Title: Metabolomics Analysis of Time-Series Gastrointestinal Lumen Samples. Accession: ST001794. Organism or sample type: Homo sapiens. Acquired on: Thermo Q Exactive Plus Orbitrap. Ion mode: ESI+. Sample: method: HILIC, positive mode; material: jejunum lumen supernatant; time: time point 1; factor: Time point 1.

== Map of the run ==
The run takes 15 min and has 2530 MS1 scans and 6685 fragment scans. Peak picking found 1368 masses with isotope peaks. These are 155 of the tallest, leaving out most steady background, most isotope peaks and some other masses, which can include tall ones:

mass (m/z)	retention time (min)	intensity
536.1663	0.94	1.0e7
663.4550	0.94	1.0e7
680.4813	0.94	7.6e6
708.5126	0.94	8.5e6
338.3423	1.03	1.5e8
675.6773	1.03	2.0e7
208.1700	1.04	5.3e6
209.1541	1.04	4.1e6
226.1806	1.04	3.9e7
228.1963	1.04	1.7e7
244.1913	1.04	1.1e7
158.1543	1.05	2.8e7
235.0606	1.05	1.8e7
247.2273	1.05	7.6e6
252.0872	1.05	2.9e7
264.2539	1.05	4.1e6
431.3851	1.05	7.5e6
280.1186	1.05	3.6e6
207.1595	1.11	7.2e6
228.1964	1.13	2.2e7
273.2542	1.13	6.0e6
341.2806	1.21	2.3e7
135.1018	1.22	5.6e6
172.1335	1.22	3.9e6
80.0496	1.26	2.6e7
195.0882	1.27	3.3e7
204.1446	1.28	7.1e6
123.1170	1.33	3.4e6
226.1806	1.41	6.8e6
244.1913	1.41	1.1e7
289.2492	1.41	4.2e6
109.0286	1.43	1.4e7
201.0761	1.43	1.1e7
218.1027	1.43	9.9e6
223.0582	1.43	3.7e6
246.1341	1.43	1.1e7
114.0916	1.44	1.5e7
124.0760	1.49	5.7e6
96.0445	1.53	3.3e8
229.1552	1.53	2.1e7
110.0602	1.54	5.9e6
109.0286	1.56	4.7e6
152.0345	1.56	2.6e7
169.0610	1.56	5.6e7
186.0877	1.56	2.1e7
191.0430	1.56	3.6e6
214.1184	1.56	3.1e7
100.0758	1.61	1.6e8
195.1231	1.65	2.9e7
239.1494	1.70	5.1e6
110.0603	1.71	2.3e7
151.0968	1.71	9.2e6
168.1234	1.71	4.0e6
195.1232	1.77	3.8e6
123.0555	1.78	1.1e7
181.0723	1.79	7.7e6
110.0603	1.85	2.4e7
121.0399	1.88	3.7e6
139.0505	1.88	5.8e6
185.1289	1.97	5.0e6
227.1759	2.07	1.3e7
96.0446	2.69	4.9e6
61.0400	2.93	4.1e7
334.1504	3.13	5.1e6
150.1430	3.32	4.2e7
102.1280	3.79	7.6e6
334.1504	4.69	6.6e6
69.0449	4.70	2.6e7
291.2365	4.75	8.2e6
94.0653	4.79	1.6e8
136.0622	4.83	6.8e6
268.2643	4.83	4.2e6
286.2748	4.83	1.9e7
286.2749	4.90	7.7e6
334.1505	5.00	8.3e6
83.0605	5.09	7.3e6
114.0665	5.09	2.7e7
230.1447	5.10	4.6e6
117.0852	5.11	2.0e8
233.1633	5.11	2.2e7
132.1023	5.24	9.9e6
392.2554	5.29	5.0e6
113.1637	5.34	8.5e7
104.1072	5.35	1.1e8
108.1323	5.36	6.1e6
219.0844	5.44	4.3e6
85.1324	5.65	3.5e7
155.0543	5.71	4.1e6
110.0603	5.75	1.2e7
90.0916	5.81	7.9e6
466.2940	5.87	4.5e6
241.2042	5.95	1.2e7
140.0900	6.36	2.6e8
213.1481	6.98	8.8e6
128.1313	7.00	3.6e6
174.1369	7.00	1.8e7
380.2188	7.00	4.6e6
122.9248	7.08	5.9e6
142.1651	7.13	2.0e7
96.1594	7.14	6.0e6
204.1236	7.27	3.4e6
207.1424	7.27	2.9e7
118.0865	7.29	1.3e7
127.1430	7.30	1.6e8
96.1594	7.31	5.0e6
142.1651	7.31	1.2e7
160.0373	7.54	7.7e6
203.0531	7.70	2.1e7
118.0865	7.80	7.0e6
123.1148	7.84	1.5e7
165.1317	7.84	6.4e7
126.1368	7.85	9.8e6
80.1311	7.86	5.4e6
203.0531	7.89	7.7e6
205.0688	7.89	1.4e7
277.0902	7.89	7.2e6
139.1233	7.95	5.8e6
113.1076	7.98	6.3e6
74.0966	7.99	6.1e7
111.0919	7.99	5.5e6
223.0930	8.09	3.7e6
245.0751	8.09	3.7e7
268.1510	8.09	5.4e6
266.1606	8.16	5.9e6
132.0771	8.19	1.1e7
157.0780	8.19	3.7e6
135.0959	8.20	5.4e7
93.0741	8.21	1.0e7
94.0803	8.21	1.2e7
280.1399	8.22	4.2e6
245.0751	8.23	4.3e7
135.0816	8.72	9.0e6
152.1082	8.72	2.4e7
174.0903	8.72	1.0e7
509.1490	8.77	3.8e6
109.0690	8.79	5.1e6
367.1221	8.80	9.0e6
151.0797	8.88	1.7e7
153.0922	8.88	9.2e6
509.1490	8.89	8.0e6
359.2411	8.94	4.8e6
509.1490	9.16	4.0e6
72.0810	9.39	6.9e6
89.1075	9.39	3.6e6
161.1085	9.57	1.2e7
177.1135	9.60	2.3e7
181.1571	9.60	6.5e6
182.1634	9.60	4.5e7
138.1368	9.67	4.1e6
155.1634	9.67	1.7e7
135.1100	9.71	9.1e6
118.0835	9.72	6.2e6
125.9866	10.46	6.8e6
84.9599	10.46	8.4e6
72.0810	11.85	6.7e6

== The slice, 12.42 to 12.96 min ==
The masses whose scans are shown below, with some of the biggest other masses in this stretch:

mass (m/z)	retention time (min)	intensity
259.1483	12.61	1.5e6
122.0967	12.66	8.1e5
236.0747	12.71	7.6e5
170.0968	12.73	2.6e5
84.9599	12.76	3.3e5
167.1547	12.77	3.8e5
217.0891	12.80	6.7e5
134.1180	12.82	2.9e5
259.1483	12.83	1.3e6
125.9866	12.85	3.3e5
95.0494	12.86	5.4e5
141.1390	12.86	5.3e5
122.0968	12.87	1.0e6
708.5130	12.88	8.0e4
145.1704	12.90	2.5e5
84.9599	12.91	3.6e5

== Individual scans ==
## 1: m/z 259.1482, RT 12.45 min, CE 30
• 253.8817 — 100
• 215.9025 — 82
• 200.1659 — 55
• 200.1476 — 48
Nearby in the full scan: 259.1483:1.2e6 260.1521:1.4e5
Reads as inorganic or metal-containing ion. A better scan would help confirm this. Estimated probability 0.78.

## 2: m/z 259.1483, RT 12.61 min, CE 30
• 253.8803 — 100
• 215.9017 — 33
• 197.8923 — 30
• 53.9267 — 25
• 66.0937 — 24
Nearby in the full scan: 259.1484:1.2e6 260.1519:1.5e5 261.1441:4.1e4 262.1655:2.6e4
Reads as inorganic or metal-containing ion. A better scan would help confirm this. Estimated probability 0.78.

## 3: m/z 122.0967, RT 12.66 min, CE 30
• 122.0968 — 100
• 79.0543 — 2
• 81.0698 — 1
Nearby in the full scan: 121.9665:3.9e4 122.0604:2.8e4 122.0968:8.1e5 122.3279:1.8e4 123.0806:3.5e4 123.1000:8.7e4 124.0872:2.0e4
Composition C8H12N+; not identified further. A better scan would help confirm this. Estimated probability 0.97.
Peaks: 122.0968 precursor | 81.0698 C6H9+ loss of C2H3N | 79.0543 C6H7+ loss of C2H5N

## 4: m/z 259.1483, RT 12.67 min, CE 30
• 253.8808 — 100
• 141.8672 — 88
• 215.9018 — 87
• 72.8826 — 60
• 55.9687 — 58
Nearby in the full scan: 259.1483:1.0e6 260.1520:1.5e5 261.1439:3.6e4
Reads as inorganic or metal-containing ion. A better scan would help confirm this. Estimated probability 0.78.

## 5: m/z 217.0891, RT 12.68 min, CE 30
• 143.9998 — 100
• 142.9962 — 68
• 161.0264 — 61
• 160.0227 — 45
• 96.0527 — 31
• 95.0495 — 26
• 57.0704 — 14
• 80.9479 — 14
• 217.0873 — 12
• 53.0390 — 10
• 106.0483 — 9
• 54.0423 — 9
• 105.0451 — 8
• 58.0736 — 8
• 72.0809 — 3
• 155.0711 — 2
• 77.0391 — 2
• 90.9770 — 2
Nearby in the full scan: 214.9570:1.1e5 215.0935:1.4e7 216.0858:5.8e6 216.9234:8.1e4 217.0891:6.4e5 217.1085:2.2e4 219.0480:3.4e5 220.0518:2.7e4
Losses from the precursor: C4H8 to 161.0264. Small ions: 95.0495 C6H7O+, 57.0704 C4H9+, 53.0390 C4H5+. No formula scored well. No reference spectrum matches.

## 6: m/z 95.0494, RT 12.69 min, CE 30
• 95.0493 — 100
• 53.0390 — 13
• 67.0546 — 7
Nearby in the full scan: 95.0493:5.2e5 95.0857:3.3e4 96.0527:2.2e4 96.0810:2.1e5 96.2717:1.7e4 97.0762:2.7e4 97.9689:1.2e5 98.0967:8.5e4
Ion C6H7O+, likely [M+H]+ of C6H6O; structure open. Estimated probability 0.86.
Possible structures for C6H6O [M+H]+ (probability): Phenol, Oc1ccccc1 41% | bicyclo[2.2.0]hex-5-en-2-one, O=C1CC2C=CC12 4% | something else 55%
Peaks: 95.0493 precursor | 67.0546 C5H7+ loss of CO | 53.0390 C4H5+ loss of C2H2O

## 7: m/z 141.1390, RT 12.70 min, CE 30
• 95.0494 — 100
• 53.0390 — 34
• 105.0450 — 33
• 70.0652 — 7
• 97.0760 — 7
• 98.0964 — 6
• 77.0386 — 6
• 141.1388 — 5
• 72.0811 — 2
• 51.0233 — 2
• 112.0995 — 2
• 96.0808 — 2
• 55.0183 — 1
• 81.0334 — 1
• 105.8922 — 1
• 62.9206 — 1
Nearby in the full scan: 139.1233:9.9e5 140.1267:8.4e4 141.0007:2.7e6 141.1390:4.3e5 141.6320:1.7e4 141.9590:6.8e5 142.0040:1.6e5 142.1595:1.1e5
Ion C8H17N2+, likely [M+H]+ of C8H16N2; structure open. Much of the strong signal is not assigned to this ion. The spectrum may be mixed.

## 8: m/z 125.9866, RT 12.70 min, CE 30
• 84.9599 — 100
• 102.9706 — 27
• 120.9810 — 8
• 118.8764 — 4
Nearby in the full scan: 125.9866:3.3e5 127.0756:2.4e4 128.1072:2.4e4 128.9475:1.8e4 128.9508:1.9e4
Likely calcium adduct ion: CaC3H4NO2+. Estimated probability 0.65.

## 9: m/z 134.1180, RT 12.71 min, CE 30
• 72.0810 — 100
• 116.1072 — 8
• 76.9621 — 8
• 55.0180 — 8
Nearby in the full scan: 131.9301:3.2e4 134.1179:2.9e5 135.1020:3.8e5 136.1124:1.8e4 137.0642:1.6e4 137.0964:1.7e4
Tentatively 1-(3-hydroxypropylamino)propan-2-ol, CC(O)CNCCCO or a related isomer (C6H15NO2, [M+H]+). This structure is predicted, not taken from a compound database. Estimated probability 0.51.
Peaks: 116.1072 C6H14NO+ loss of H2O | 72.0810 C4H10N+ loss of C2H6O2 | 55.0180 C3H3O+

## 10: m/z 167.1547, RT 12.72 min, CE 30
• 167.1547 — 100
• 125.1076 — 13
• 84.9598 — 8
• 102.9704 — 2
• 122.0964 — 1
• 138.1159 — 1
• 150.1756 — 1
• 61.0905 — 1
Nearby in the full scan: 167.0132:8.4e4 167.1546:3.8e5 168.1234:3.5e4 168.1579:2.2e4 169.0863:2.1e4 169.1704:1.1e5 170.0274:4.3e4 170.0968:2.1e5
Composition C10H19N2+; not identified further. A better scan would help confirm this. Estimated probability 0.97.
Peaks: 167.1547 precursor | 125.1076 C7H13N2+ loss of C3H6 | 122.0964 C8H12N+ loss of C2H7N

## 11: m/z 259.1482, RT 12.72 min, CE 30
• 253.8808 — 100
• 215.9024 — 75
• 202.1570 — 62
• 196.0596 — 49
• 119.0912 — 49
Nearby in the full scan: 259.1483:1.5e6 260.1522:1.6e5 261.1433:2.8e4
Reads as inorganic or metal-containing ion. A better scan would help confirm this. Estimated probability 0.78.

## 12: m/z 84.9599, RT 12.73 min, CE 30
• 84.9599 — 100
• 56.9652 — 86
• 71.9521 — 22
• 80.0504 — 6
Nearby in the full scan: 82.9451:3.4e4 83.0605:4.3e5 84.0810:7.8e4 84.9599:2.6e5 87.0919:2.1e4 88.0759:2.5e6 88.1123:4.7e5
Reads as inorganic or metal-containing ion. A better scan would help confirm this. Estimated probability 0.78.

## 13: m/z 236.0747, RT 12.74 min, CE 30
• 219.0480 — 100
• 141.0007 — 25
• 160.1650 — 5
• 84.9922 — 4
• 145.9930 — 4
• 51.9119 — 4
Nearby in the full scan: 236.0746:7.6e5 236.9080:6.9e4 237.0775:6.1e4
Tentative composition C12H14NO2S+. Estimated probability 0.75.
Peaks: 219.0480 C12H11O2S+ loss of NH3 | 141.0007 C6H5O2S+ loss of C6H9N

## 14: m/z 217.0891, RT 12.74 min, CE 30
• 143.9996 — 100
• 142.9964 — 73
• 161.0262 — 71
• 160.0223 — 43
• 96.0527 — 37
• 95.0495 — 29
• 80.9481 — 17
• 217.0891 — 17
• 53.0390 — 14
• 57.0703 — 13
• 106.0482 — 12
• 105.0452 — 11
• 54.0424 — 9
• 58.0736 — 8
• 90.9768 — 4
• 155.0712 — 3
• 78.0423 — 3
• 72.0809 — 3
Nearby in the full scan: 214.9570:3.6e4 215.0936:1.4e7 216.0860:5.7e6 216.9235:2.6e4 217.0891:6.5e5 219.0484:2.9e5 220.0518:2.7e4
Losses from the precursor: C4H8 to 161.0262. Small ions: 95.0495 C6H7O+, 57.0703 C4H9+, 53.0390 C4H5+. No formula scored well. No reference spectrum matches.

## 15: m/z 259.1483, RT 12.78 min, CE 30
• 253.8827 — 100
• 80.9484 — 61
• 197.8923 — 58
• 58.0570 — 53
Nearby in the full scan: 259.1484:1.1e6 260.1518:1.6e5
Reads as inorganic or metal-containing ion. A better scan would help confirm this. Estimated probability 0.78.

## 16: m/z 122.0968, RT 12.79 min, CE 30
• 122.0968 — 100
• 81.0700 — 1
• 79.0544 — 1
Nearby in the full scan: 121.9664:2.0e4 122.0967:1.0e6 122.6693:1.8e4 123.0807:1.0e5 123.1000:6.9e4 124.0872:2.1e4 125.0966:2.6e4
Composition C8H12N+; not identified further. A better scan would help confirm this. Estimated probability 0.98.
Peaks: 122.0968 precursor | 81.0700 C6H9+ loss of C2H3N | 79.0544 C6H7+ loss of C2H5N

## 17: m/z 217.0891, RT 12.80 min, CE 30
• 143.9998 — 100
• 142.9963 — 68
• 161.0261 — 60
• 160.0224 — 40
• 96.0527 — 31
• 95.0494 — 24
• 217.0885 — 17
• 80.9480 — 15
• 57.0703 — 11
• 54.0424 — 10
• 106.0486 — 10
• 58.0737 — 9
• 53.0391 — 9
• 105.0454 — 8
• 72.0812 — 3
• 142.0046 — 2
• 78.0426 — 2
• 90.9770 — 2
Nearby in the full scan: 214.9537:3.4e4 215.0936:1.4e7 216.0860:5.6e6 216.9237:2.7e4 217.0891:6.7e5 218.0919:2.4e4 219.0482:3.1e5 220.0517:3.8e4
Losses from the precursor: C4H8 to 161.0261. Small ions: 95.0494 C6H7O+, 57.0703 C4H9+, 53.0391 C4H5+. No formula scored well. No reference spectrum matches.

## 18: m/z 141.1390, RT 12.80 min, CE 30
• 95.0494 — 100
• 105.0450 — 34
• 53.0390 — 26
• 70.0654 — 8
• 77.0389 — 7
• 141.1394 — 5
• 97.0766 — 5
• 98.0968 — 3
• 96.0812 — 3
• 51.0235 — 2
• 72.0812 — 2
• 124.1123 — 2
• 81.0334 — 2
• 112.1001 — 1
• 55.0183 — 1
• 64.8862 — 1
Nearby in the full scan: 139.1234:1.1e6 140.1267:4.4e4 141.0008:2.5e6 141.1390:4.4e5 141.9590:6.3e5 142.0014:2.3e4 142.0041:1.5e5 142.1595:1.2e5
Ion C8H17N2+, likely [M+H]+ of C8H16N2; structure open. Much of the strong signal is not assigned to this ion. The spectrum may be mixed.

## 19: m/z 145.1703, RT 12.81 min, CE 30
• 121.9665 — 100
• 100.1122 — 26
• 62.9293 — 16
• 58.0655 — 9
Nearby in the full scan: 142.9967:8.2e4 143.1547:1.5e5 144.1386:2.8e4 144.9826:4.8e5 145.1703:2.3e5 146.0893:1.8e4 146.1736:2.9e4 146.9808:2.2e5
Ion C8H21N2+, likely [M+H]+ of C8H20N2; structure open. Much of the strong signal is not assigned to this ion. The spectrum may be mixed.

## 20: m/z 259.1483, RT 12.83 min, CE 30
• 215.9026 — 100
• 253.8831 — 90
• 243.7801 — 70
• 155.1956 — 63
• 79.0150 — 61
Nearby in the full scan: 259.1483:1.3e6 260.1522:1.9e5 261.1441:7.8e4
Reads as inorganic or metal-containing ion. A better scan would help confirm this. Estimated probability 0.78.

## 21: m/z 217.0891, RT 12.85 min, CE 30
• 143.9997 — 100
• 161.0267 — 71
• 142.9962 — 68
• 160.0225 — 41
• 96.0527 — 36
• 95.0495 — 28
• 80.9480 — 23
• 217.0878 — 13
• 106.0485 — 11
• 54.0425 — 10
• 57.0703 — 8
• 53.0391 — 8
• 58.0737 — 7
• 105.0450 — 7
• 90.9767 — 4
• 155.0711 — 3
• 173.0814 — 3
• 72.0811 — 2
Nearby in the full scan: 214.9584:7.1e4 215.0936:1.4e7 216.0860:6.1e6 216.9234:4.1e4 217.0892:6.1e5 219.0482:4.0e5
Losses from the precursor: C4H8 to 161.0267. Small ions: 95.0495 C6H7O+, 57.0703 C4H9+, 53.0391 C4H5+. No formula scored well. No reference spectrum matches.

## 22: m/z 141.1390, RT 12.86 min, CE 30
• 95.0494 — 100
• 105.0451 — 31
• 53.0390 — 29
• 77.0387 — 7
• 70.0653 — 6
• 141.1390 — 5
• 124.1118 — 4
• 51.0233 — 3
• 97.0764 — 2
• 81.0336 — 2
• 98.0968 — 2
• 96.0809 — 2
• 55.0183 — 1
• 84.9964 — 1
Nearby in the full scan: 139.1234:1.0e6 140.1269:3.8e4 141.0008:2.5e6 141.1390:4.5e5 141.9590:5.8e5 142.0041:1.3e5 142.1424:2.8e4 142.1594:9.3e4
Ion C8H17N2+, likely [M+H]+ of C8H16N2; structure open. Much of the strong signal is not assigned to this ion. The spectrum may be mixed.

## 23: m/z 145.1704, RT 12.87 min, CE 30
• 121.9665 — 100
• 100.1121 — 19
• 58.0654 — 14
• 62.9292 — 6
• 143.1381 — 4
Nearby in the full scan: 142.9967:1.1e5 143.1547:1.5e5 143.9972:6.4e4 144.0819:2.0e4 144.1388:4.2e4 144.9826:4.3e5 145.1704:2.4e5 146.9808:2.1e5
Tentative composition C8H21N2+. Much of the strong signal is not assigned to this ion. The spectrum may be mixed.

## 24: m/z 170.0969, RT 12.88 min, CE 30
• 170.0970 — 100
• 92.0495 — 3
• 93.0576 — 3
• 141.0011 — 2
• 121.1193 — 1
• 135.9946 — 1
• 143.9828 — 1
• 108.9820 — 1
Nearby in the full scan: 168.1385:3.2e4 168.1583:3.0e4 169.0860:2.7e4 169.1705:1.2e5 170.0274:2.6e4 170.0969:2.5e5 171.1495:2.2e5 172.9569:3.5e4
Composition C12H12N+; not identified further.

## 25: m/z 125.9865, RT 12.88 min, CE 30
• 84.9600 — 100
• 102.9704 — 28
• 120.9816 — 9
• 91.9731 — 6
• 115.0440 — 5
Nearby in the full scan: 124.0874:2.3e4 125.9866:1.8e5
Likely calcium adduct ion: CaC3H4NO2+. Estimated probability 0.65.

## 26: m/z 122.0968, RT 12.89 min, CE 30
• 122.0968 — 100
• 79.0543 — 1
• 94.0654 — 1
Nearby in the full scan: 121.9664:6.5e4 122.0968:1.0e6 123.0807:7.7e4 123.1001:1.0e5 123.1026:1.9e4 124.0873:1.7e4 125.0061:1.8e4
Composition C8H12N+; not identified further. A better scan would help confirm this. Estimated probability 0.97.
Possible structures for C8H11N [M+H]+ (probability): 2-(cyclohexen-1-yl)acetonitrile, N#CCC1=CCCCC1 22% | something else 78%
Peaks: 122.0968 precursor | 94.0654 C6H8N+ loss of C2H4 | 79.0543 C6H7+ loss of C2H5N

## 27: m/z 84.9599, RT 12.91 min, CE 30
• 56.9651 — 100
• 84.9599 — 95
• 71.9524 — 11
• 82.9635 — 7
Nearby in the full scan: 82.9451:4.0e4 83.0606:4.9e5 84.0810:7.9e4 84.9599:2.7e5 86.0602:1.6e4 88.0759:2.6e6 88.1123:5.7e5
Reads as inorganic or metal-containing ion. A better scan would help confirm this. Estimated probability 0.78.

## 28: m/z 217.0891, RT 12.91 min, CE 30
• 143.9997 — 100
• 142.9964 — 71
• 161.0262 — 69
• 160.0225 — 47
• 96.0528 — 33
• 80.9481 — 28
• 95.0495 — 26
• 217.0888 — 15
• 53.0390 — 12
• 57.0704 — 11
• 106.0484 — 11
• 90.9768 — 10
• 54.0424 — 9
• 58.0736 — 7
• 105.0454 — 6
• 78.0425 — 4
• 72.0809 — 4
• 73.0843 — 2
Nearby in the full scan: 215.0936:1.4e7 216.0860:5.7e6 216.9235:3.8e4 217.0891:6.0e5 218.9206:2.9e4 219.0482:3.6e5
Losses from the precursor: C4H8 to 161.0262. Small ions: 95.0495 C6H7O+, 57.0704 C4H9+, 53.0390 C4H5+. No formula scored well. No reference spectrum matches.

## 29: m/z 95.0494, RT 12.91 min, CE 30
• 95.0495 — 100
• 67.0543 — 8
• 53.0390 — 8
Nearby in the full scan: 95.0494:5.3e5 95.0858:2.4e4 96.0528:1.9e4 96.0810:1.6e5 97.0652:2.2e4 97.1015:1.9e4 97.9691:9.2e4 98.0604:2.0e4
Ion C6H7O+, likely [M+H]+ of C6H6O; structure open. Estimated probability 0.86.
Possible structures for C6H6O [M+H]+ (probability): Phenol, Oc1ccccc1 41% | bicyclo[2.2.0]hex-5-en-2-one, O=C1CC2C=CC12 4% | something else 55%
Peaks: 95.0495 precursor | 67.0543 C5H7+ loss of CO | 53.0390 C4H5+ loss of C2H2O

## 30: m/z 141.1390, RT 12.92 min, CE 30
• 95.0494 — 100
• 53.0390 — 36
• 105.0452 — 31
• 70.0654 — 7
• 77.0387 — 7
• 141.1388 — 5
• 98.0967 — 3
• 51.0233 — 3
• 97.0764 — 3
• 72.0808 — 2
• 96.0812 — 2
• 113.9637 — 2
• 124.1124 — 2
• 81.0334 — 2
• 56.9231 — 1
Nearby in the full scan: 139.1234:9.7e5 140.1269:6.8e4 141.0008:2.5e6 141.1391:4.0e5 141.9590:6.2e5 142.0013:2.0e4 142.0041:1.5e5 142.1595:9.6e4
Ion C8H17N2+, likely [M+H]+ of C8H16N2; structure open. Much of the strong signal is not assigned to this ion. The spectrum may be mixed.

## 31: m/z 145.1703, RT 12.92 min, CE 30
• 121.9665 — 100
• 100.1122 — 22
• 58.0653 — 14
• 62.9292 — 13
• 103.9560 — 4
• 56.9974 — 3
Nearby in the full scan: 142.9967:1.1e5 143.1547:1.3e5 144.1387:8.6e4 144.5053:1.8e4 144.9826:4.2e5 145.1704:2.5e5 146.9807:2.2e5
Tentative composition C8H21N2+. Much of the strong signal is not assigned to this ion. The spectrum may be mixed.

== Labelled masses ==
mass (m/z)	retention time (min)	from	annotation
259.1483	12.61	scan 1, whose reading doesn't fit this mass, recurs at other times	unknown (perhaps background, or a peak's tail)
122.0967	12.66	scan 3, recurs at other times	probably C8H12N+ (perhaps background, or a peak's tail)
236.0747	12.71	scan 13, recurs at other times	tentatively C12H14NO2S+ (perhaps background, or a peak's tail)
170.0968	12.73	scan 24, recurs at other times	probably C12H12N+ (perhaps background, or a peak's tail)
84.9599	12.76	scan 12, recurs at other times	probably an inorganic or metal-containing ion (perhaps background, or a peak's tail)
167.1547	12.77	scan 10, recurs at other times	probably C10H19N2+ (perhaps background, or a peak's tail)
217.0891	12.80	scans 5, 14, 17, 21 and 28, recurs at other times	unknown (perhaps background, or a peak's tail)
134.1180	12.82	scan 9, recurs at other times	tentatively 1-(3-hydroxypropylamino)propan-2-ol or an isomer, C6H15NO2 [M+H]+ (perhaps background, or a peak's tail)
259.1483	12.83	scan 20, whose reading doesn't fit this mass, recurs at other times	unknown (perhaps background, or a peak's tail)
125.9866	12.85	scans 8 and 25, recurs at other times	probably a calcium adduct ion (perhaps background, or a peak's tail)
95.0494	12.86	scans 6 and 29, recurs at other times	probably C6H6O [M+H]+ (perhaps background, or a peak's tail)
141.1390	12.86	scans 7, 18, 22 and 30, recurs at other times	probably C8H16N2 [M+H]+ (the spectrum may be mixed) (perhaps background, or a peak's tail)
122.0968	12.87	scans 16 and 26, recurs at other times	probably C8H12N+ (perhaps background, or a peak's tail)
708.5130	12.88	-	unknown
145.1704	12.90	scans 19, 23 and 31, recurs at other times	probably C8H20N2 [M+H]+ (the spectrum may be mixed) (perhaps background, or a peak's tail)
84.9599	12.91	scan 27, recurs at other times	probably an inorganic or metal-containing ion (perhaps background, or a peak's tail)